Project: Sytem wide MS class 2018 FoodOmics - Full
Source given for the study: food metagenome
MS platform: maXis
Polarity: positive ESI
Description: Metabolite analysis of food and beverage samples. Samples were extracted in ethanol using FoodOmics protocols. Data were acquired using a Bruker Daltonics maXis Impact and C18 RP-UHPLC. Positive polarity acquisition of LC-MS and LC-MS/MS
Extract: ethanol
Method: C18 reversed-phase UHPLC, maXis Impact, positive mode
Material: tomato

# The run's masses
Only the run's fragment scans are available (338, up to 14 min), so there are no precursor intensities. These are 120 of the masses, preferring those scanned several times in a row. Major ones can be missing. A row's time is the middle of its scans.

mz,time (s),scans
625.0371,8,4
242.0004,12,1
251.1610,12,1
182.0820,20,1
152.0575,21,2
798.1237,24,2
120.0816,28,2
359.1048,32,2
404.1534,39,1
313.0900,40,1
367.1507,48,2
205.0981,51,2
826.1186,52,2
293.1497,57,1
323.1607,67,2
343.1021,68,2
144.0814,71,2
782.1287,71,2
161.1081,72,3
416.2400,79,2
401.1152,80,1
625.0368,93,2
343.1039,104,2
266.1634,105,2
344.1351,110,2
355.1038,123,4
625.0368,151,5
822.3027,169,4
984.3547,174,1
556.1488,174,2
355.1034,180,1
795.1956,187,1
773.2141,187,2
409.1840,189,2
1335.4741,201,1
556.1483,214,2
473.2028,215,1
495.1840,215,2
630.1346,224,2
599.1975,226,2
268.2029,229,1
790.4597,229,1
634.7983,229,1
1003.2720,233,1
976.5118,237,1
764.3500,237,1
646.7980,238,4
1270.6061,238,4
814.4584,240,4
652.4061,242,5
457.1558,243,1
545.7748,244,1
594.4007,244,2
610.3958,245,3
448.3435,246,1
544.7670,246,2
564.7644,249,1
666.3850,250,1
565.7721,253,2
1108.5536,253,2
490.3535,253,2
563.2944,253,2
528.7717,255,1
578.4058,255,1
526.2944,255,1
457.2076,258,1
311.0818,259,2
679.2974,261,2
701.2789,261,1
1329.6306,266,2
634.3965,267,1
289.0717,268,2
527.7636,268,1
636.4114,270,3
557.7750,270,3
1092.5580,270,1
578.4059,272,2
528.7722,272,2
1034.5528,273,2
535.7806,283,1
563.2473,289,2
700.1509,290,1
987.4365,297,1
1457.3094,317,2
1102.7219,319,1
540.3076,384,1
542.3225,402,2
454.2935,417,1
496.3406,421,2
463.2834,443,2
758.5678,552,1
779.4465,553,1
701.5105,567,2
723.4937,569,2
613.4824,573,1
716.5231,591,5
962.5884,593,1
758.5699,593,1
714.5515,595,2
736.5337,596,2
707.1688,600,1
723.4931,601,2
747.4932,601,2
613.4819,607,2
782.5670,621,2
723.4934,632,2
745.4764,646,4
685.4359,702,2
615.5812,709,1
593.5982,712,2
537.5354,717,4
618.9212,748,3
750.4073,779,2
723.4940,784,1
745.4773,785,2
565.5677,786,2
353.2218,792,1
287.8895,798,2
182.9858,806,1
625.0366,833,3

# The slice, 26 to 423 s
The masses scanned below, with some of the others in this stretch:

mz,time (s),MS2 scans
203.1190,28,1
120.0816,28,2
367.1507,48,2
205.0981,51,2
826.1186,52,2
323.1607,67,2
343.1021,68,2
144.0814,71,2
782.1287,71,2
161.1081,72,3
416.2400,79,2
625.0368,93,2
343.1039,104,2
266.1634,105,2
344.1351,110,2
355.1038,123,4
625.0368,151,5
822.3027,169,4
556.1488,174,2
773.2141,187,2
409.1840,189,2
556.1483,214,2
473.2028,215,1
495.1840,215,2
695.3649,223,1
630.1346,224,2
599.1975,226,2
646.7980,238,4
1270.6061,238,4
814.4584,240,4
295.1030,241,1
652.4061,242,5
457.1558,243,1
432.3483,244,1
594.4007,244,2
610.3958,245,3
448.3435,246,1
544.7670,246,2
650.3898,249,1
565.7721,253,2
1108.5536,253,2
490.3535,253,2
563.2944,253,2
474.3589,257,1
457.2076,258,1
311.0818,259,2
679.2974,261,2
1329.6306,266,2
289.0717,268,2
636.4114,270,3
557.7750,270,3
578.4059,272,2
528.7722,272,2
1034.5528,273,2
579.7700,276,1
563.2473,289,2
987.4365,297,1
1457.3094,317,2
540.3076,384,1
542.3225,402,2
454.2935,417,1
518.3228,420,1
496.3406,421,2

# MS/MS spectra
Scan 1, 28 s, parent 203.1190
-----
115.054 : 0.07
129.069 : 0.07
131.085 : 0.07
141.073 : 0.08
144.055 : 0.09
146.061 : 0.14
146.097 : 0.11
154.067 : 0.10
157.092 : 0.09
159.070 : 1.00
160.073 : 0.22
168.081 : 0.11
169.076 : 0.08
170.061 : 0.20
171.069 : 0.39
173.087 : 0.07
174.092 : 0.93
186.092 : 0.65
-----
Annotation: Ion C12H15N2O+, likely [M+H]+ of C12H14N2O; structure open. Estimated probability 0.98.
Fragment ions:
  m/z 115.054 C9H7+ (C3H8N2O lost)
  m/z 146.061 C9H8NO+ (C3H7N lost)
  m/z 146.097 C10H12N+ (C2H3NO lost)
  m/z 168.081 C12H10N+ (H2O + NH3 lost)
  m/z 169.076 C11H9N2+
  m/z 171.069 C11H9NO+•
  m/z 174.092 C11H12NO+ (CH3N lost)
  m/z 186.092 C12H12NO+ (NH3 lost)
Structure candidates for C12H14N2O [M+H]+, most likely first:
  24% 1-methyl-2,3,4,9-tetrahydro-1H-pyrido[3,4-b]indol-6-ol, CC1NCCc2c1[nH]c1ccc(O)cc21
  13% Tetrahydroharmol, CC1NCCc2c1[nH]c1cc(O)ccc21
  3% 1,2,3,4,5,6-hexahydroazepino[4,5-b]indol-10-ol, Oc1cccc2[nH]c3c(c12)CCNCC3
  60% not listed

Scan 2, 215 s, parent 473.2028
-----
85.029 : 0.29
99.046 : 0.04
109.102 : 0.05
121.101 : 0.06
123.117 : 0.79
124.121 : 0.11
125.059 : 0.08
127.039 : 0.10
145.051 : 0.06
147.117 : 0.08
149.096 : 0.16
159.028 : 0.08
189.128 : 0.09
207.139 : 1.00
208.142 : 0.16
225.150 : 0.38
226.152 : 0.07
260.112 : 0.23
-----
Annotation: The ion is C22H33O11+. Estimated probability 0.95.
Fragment ions:
  m/z 85.029 C4H5O2+
  m/z 109.102 C8H13+
  m/z 121.101 C9H13+
  m/z 123.117 C9H15+
  m/z 125.059 C7H9O2+
  m/z 127.039 C6H7O3+
  m/z 145.051 C6H9O4+
  m/z 147.117 C11H15+
  m/z 149.096 C10H13O+
  m/z 189.128 C13H17O+
  m/z 207.139 C13H19O2+
  m/z 225.150 C13H21O3+

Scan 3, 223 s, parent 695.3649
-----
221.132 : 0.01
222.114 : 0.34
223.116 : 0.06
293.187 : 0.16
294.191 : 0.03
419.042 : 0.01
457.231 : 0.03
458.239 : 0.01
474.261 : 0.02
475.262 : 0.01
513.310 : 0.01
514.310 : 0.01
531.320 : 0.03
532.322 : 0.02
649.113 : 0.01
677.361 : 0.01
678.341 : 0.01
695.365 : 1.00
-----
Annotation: Ion C37H51N4O9+, likely [M+H]+ of C37H50N4O9; structure open. Estimated probability 0.99. Class: Phenols.
Fragment ions:
  m/z 222.114 C12H16NO3+
  m/z 293.187 C16H25N2O3+
  m/z 457.231 C20H33N4O8+
  m/z 474.261 C25H36N3O6+
  m/z 695.365 precursor
Structure candidates for C37H50N4O9 [M+H]+, most likely first:
  19% NCCCN(CCCCN(CCCNC(=O)CCc1ccc(O)c(O)c1)C(=O)CCc1ccc(O)c(O)c1)C(=O)CCc1ccc(O)c(O)c1
  19% O=C(CCc1ccc(O)c(O)c1)NCCCNCCCCN(CCCNC(=O)CCc1ccc(O)c(O)c1)C(=O)CCc1ccc(O)c(O)c1 (in silico)
  62% not listed

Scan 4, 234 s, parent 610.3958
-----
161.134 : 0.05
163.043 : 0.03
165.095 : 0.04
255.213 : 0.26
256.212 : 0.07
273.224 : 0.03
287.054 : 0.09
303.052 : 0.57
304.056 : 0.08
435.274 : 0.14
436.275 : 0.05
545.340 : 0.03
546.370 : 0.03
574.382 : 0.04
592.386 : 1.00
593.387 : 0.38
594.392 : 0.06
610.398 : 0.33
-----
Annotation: Ion C33H56NO9+, likely [M+H]+ of C33H55NO9; structure open. Estimated probability 0.88. Class: Steroids and steroid derivatives. This scan alone may not settle the call.
Fragment ions:
  m/z 161.134 C12H17+
  m/z 255.213 C19H27+
  m/z 303.052 C15H11O7+
  m/z 435.274 C25H39O6+ (C8H17NO3 lost)
  m/z 592.386 C33H54NO8+ (H2O lost)
  m/z 610.398 precursor
Structure candidates for C33H55NO9 [M+H]+, most likely first:
  15% CC1C2C(CC3C4CCC5CC(OC6OC(CO)C(O)C(O)C6O)CCC5(C)C4CCC32C)OC12NCC(CO)CC2O (in silico)
  85% not listed

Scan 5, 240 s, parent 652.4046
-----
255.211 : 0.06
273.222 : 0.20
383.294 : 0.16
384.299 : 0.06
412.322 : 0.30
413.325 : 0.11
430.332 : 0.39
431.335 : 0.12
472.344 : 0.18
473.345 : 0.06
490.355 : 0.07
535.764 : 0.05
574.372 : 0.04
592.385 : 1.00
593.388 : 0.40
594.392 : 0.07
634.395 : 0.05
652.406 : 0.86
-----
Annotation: Ion C35H58NO10+, likely [M+H]+ of C35H57NO10; structure open. Estimated probability 0.95. Class: Steroids and steroid derivatives.
Fragment ions:
  m/z 255.211 C19H27+
  m/z 273.222 C19H29O+
  m/z 383.294 C26H39O2+
  m/z 412.322 C27H42NO2+
  m/z 430.332 C27H44NO3+
  m/z 472.344 C29H46NO4+ (C6H12O6 lost)
  m/z 490.355 C29H48NO5+ (C6H10O5 lost)
  m/z 592.385 C33H54NO8+ (C2H4O2 lost)
  m/z 634.395 C35H56NO9+ (H2O lost)
  m/z 652.406 precursor
Structure candidates for C35H57NO10 [M+H]+, most likely first:
  15% CC(=O)OC1CC(CO)CNC12OC1CC3C4CCC5CC(OC6OC(CO)C(O)C(O)C6O)CCC5(C)C4CCC3(C)C1C2C (in silico)
  85% not listed

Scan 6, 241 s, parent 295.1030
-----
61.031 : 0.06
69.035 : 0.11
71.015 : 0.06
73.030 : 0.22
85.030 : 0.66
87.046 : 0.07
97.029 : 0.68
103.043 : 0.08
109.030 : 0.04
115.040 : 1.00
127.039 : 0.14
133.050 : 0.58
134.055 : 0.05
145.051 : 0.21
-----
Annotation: The ion is C11H19O9+. Estimated probability 1.00.
Fragment ions:
  m/z 69.035 C4H5O+
  m/z 85.030 C4H5O2+
  m/z 97.029 C5H5O2+ (C6H14O7 lost)
  m/z 115.040 C5H7O3+ (C6H12O6 lost)
  m/z 127.039 C6H7O3+ (C5H12O6 lost)
  m/z 133.050 C5H9O4+ (C6H10O5 lost)
  m/z 145.051 C6H9O4+ (C5H10O5 lost)

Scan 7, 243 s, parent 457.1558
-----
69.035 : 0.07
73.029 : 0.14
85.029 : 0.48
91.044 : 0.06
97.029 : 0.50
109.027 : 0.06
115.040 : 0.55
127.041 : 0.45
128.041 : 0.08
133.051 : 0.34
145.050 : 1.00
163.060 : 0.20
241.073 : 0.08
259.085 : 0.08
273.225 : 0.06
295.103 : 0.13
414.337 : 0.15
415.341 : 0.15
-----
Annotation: The ion is C17H29O14+. Estimated probability 0.97. Class: Organooxygen compounds.
Fragment ions:
  m/z 73.029 C3H5O2+
  m/z 85.029 C4H5O2+
  m/z 97.029 C5H5O2+
  m/z 115.040 C5H7O3+
  m/z 127.041 C6H7O3+
  m/z 133.051 C5H9O4+
  m/z 145.050 C6H9O4+
  m/z 163.060 C6H11O5+
  m/z 241.073 C11H13O6+
  m/z 295.103 C11H19O9+ (C6H10O5 lost)

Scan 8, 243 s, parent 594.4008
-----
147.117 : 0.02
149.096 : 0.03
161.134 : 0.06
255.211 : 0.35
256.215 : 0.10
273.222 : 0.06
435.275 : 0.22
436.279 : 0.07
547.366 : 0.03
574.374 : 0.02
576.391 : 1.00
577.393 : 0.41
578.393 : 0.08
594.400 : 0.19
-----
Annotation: Ion C33H56NO8+, likely [M+H]+ of C33H55NO8; structure open. Estimated probability 0.94. Class: Steroids and steroid derivatives.
Fragment ions:
  m/z 161.134 C12H17+
  m/z 255.211 C19H27+
  m/z 273.222 C19H29O+
  m/z 435.275 C25H39O6+ (C8H17NO2 lost)
  m/z 576.391 C33H54NO7+ (H2O lost)
  m/z 594.400 precursor
Structure candidates for C33H55NO8 [M+H]+, most likely first:
  18% CC1CNC2(OC3CC4C5CCC6CC(OC7OC(CO)C(O)C(O)C7O)CCC6(C)C5CCC4(C)C3C2C)C(O)C1 (in silico)
  82% not listed

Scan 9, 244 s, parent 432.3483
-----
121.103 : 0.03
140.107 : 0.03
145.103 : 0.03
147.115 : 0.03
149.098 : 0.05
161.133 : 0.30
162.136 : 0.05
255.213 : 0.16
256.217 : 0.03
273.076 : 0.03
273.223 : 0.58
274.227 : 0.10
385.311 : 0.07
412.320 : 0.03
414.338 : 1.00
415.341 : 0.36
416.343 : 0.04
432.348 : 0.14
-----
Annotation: The ion is C27H46NO3+. Estimated probability 1.00. Class: Steroids and steroid derivatives.
Fragment ions:
  m/z 149.098 C10H13O+
  m/z 161.133 C12H17+
  m/z 255.213 C19H27+ (C8H19NO3 lost)
  m/z 273.223 C19H29O+ (C8H17NO2 lost)
  m/z 385.311 C26H41O2+ (CH5NO lost)
  m/z 414.338 C27H44NO2+ (H2O lost)
  m/z 432.348 precursor

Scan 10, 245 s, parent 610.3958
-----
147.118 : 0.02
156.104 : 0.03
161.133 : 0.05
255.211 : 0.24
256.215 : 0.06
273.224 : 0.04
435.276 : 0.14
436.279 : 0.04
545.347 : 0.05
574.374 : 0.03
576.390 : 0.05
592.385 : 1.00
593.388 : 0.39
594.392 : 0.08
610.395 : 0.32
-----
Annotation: Ion C33H56NO9+, likely [M+H]+ of C33H55NO9; structure open. Estimated probability 0.95. Class: Steroids and steroid derivatives.
Fragment ions:
  m/z 161.133 C12H17+
  m/z 255.211 C19H27+
  m/z 435.276 C25H39O6+ (C8H17NO3 lost)
  m/z 545.347 C32H49O7+
  m/z 592.385 C33H54NO8+ (H2O lost)
  m/z 610.395 precursor
Structure candidates for C33H55NO9 [M+H]+, most likely first:
  18% CC1C2C(CC3C4CCC5CC(OC6OC(CO)C(O)C(O)C6O)CCC5(C)C4CCC32C)OC12NCC(CO)CC2O (in silico)
  82% not listed

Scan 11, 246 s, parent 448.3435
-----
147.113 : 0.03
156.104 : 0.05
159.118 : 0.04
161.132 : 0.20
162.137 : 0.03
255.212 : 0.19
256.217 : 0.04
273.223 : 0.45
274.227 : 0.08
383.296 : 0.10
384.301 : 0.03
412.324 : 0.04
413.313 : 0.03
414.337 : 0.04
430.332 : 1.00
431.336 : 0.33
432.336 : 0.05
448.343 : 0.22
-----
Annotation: The ion is C27H46NO4+. Estimated probability 1.00. Class: Steroids and steroid derivatives.
Fragment ions:
  m/z 156.104 C8H14NO2+
  m/z 161.132 C12H17+
  m/z 255.212 C19H27+ (C8H19NO4 lost)
  m/z 273.223 C19H29O+ (C8H17NO3 lost)
  m/z 383.296 C26H39O2+
  m/z 430.332 C27H44NO3+ (H2O lost)
  m/z 448.343 precursor

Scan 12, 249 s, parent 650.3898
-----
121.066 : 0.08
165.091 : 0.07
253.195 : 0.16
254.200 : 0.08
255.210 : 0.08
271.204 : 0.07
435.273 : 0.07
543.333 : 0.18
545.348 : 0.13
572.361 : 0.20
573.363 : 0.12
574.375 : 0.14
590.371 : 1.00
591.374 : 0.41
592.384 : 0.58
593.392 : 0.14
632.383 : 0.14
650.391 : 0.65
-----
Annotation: Mass differences fit H2O to 632.383, C2H4O2 to 590.371. Small ions: 121.066 C8H9O+. Candidate ion formulas, none certain: C33H57NNaO10+, score 0.12. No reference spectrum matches.

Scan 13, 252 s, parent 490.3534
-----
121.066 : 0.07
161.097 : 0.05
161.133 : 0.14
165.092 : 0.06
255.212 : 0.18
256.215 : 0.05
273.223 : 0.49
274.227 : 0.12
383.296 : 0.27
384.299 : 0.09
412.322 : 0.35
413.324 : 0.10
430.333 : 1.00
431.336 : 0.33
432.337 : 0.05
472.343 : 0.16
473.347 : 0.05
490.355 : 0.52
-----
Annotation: Ion C29H48NO5+, likely [M+H]+ of C29H47NO5; structure open. Estimated probability 0.94. Class: Steroids and steroid derivatives.
Fragment ions:
  m/z 121.066 C8H9O+
  m/z 161.097 C11H13O+
  m/z 161.133 C12H17+
  m/z 165.092 C10H13O2+
  m/z 255.212 C19H27+
  m/z 273.223 C19H29O+
  m/z 383.296 C26H39O2+ (C3H9NO3 lost)
  m/z 412.322 C27H42NO2+ (C2H6O3 lost)
  m/z 430.333 C27H44NO3+ (C2H4O2 lost)
  m/z 472.343 C29H46NO4+ (H2O lost)
  m/z 490.355 precursor
Structure candidates for C29H47NO5 [M+H]+, most likely first:
  15% CC(=O)OC1CC(CO)CNC12OC1CC3C4CCC5CC(O)CCC5(C)C4CCC3(C)C1C2C (in silico)
  3% CC(=O)OC1CCC2(C)C(CCC3C2CCC2(C)C3CC3OC4(NCC(CO)CC4O)C(C)C32)C1 (in silico)
  82% not listed

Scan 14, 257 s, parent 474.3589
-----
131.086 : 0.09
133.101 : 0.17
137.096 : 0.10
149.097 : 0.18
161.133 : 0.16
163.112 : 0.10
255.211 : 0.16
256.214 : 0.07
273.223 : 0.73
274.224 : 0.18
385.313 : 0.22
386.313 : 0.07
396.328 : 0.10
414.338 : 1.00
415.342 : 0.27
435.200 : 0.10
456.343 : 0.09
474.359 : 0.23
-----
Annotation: The ion is C29H48NO4+. Estimated probability 0.99. Class: Steroids and steroid derivatives.
Fragment ions:
  m/z 131.086 C10H11+
  m/z 133.101 C10H13+
  m/z 137.096 C9H13O+
  m/z 149.097 C10H13O+
  m/z 161.133 C12H17+
  m/z 163.112 C11H15O+
  m/z 255.211 C19H27+
  m/z 273.223 C19H29O+
  m/z 385.313 C26H41O2+ (C3H7NO2 lost)
  m/z 396.328 C27H42NO+ (C2H6O3 lost)
  m/z 414.338 C27H44NO2+ (C2H4O2 lost)
  m/z 474.359 precursor

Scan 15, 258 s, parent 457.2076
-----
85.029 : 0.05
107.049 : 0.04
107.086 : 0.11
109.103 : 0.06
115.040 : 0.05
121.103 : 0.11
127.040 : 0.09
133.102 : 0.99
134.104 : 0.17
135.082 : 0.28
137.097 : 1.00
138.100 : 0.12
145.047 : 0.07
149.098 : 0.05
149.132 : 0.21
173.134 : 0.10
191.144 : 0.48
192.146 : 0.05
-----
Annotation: The ion is C22H33O10+. Estimated probability 0.98. Class: Fatty Acyls.
Fragment ions:
  m/z 85.029 C4H5O2+
  m/z 107.049 C7H7O+
  m/z 107.086 C8H11+
  m/z 115.040 C5H7O3+
  m/z 121.103 C9H13+
  m/z 127.040 C6H7O3+
  m/z 133.102 C10H13+
  m/z 135.082 C9H11O+
  m/z 137.097 C9H13O+
  m/z 149.098 C10H13O+
  m/z 173.134 C13H17+
  m/z 191.144 C13H19O+

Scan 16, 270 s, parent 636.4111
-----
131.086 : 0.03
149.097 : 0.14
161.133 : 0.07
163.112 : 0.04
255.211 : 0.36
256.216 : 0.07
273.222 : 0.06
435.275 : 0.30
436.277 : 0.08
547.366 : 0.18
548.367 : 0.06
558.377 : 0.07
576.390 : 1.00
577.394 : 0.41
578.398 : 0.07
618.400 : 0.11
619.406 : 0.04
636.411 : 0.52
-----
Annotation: Ion C35H58NO9+, likely [M+H]+ of C35H57NO9; structure open. Estimated probability 0.95. Class: Steroids and steroid derivatives.
Fragment ions:
  m/z 149.097 C10H13O+
  m/z 161.133 C12H17+
  m/z 255.211 C19H27+
  m/z 273.222 C19H29O+
  m/z 435.275 C25H39O6+
  m/z 547.366 C32H51O7+ (C3H7NO2 lost)
  m/z 576.390 C33H54NO7+ (C2H4O2 lost)
  m/z 618.400 C35H56NO8+ (H2O lost)
  m/z 636.411 precursor
Structure candidates for C35H57NO9 [M+H]+, most likely first:
  19% CC(=O)OC1CC(C)CNC12OC1CC3C4CCC5CC(OC6OC(CO)C(O)C(O)C6O)CCC5(C)C4CCC3(C)C1C2C (in silico)
  81% not listed

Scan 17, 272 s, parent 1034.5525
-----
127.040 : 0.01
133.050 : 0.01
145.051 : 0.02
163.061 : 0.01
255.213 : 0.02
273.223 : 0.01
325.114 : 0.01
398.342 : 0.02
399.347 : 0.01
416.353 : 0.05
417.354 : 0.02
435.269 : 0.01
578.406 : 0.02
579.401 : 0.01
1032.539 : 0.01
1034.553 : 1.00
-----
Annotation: Tentative: Tomatine (C50H83NO21, [M+H]+), CC1CCC2(NC1)OC1CC3C4CCC5CC(OC6OC(CO)C(OC7OC(CO)C(O)C(OC8OCC(O)C(O)C8O)C7OC7OC(CO)C(O)C(O)C7O)C(O)C6O)CCC5(C)C4CCC3(C)C1C2C, or a close isomer. Belongs to Lipids and lipid-like molecules > Steroids and steroid derivatives.
Fragment ions:
  m/z 127.040 C6H7O3+
  m/z 133.050 C5H9O4+
  m/z 145.051 C6H9O4+
  m/z 163.061 C6H11O5+
  m/z 255.213 C19H27+
  m/z 273.223 C19H29O+
  m/z 325.114 C12H21O10+
  m/z 416.353 C27H46NO2+
  m/z 435.269 C32H35O+
  m/z 578.406 C33H56NO7+
  m/z 1034.553 precursor

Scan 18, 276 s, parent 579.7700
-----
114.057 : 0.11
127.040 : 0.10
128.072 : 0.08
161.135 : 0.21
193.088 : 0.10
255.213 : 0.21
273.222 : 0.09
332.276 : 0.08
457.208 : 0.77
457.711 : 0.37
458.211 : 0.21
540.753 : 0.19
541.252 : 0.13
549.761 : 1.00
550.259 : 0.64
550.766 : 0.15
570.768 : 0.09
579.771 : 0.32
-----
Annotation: Mass differences fit CH2O to 549.761. Small ions: 127.040 C6H7O3+, 114.057 C5H8NO2+. No formula scored well. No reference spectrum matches.

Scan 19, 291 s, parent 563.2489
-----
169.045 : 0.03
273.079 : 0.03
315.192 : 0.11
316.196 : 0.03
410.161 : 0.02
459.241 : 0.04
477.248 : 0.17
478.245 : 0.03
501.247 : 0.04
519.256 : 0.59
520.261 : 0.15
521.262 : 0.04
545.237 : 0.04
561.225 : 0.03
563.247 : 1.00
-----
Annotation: Ion C27H40NaO11+, likely [M+Na]+ of C27H40O11; structure open. Estimated probability 0.96.
Fragment ions:
  m/z 273.079 C15H13O5+
  m/z 477.248 C24H38NaO8+ (C3H2O3 lost)
  m/z 501.247 C26H38NaO8+ (CH2O3 lost)
  m/z 519.256 C26H40NaO9+ (CO2 lost)
  m/z 545.237 C27H38NaO10+ (H2O lost)
  m/z 563.247 precursor

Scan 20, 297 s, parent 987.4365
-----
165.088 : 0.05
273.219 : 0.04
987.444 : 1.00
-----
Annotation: Tentative composition C45H72NaO22+. Another ion of the same compound would help confirm this.

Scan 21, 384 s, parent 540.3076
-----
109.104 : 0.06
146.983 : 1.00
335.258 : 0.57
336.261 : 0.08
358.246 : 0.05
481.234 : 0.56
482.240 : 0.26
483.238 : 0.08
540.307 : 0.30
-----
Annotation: Ion C26H48NNaO7P+, likely [M+Na]+ of C26H48NO7P; structure open. Estimated probability 0.97. Class: Glycerophospholipids.
Fragment ions:
  m/z 146.983 C2H5NaO4P+
  m/z 481.234 C23H39NaO7P+ (C3H9N lost)
  m/z 540.307 precursor

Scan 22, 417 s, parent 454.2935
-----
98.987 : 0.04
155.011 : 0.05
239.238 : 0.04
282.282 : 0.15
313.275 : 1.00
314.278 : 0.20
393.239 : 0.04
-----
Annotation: lysophosphatidylethanolamine; LPE 16:0; C21H44NO7P; [M+H]+.
Fragment ions:
  m/z 155.011 C3H8O5P+
  m/z 282.282 C18H36NO+ (C3H9O6P lost)
  m/z 313.275 C19H37O3+ (C2H8NO4P lost)

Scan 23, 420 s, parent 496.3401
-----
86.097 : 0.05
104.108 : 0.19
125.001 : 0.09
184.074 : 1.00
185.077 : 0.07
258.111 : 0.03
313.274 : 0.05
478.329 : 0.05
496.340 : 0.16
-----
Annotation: [M+H]+ of LPC 16:0, C24H50NO7P (rule-based lipid annotation).
Fragment ions:
  m/z 86.097 C5H12N+
  m/z 104.108 C5H14NO+
  m/z 125.001 C2H6O4P+
  m/z 184.074 C5H15NO4P+
  m/z 313.274 C19H37O3+ (C5H14NO4P lost)
  m/z 478.329 C24H49NO6P+ (H2O lost)
  m/z 496.340 precursor

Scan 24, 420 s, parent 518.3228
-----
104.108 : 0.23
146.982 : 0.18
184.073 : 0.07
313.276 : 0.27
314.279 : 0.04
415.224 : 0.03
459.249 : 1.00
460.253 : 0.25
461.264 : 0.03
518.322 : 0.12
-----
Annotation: Appears at about the same time as scan 23, and together they fit one molecule, C24H50NO7P, as [M+H]+ there and [M+Na]+ here. Lipid LPC 16:0 (C24H50NO7P, [M+Na]+); chains and positions are not fixed. Estimated probability 0.96.
Fragment ions:
  m/z 104.108 C5H14NO+
  m/z 146.982 C2H5NaO4P+
  m/z 313.276 C19H37O3+
  m/z 459.249 C21H41NaO7P+ (C3H9N lost)
  m/z 518.322 precursor

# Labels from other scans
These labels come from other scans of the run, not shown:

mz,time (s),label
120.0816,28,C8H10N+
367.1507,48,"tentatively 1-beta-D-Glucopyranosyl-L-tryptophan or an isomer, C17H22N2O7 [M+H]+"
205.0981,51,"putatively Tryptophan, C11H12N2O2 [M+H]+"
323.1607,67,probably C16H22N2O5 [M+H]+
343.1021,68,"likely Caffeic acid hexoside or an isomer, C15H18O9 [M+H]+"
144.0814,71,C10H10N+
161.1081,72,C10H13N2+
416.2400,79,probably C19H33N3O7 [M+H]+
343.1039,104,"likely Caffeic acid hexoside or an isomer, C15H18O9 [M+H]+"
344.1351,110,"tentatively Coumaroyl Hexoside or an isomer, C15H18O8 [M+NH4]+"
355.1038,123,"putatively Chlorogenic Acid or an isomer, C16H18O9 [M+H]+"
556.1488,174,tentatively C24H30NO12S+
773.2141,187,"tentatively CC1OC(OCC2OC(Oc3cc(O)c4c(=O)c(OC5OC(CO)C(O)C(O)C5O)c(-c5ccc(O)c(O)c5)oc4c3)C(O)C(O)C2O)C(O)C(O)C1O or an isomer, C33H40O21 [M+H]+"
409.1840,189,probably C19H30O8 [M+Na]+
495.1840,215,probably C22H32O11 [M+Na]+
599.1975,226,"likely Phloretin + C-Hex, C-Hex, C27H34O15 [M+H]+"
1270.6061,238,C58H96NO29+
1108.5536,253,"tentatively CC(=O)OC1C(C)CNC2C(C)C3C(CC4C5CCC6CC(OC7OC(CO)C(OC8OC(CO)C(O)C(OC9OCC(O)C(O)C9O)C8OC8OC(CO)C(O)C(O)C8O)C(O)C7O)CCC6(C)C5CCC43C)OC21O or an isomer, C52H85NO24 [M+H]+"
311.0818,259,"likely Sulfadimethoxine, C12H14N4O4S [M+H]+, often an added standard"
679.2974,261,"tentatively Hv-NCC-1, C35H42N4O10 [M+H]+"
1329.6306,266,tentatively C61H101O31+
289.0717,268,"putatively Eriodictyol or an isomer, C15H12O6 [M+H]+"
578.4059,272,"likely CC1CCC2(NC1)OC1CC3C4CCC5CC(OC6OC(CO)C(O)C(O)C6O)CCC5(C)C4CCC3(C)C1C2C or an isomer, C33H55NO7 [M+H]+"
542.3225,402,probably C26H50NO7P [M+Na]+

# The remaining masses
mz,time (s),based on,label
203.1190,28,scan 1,probably C12H14N2O [M+H]+
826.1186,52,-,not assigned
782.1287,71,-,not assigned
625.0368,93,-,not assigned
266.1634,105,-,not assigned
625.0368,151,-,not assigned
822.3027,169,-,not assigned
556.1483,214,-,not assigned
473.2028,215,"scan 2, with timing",probably [M+H]+ of the molecule that gives 495.1840 (C22H32O11)
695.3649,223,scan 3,probably C37H50N4O9 [M+H]+
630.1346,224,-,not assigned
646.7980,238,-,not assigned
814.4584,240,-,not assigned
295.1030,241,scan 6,C11H19O9+
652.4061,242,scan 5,probably C35H57NO10 [M+H]+
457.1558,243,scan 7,C17H29O14+
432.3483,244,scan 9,C27H46NO3+
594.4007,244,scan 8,probably C33H55NO8 [M+H]+
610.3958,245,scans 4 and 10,probably C33H55NO9 [M+H]+
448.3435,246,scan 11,C27H46NO4+
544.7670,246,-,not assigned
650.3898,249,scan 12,not assigned
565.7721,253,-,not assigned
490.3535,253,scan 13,probably C29H47NO5 [M+H]+
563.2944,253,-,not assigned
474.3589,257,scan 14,C29H48NO4+
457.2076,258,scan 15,C22H33O10+
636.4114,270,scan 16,probably C35H57NO9 [M+H]+
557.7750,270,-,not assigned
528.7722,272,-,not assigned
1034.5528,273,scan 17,"tentatively Tomatine or an isomer, C50H83NO21 [M+H]+"
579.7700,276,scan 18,not assigned
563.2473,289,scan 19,probably C27H40O11 [M+Na]+
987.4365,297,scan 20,tentatively C45H72NaO22+
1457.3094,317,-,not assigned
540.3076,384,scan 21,probably C26H48NO7P [M+Na]+
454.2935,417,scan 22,"LPE 16:0, C21H44NO7P [M+H]+"
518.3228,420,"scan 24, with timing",probably [M+Na]+ of the molecule that gives 496.3406 (LPC 16:0)
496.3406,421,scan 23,"LPC 16:0, C24H50NO7P [M+H]+"

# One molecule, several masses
- At 215 s, 2 masses probably come from one molecule, C22H32O11: 495.1840 [M+Na]+ and 473.2028 [M+H]+.
- At 421 s, 2 masses probably come from one molecule, LPC 16:0 (C24H50NO7P): 496.3406 [M+H]+ and 518.3228 [M+Na]+.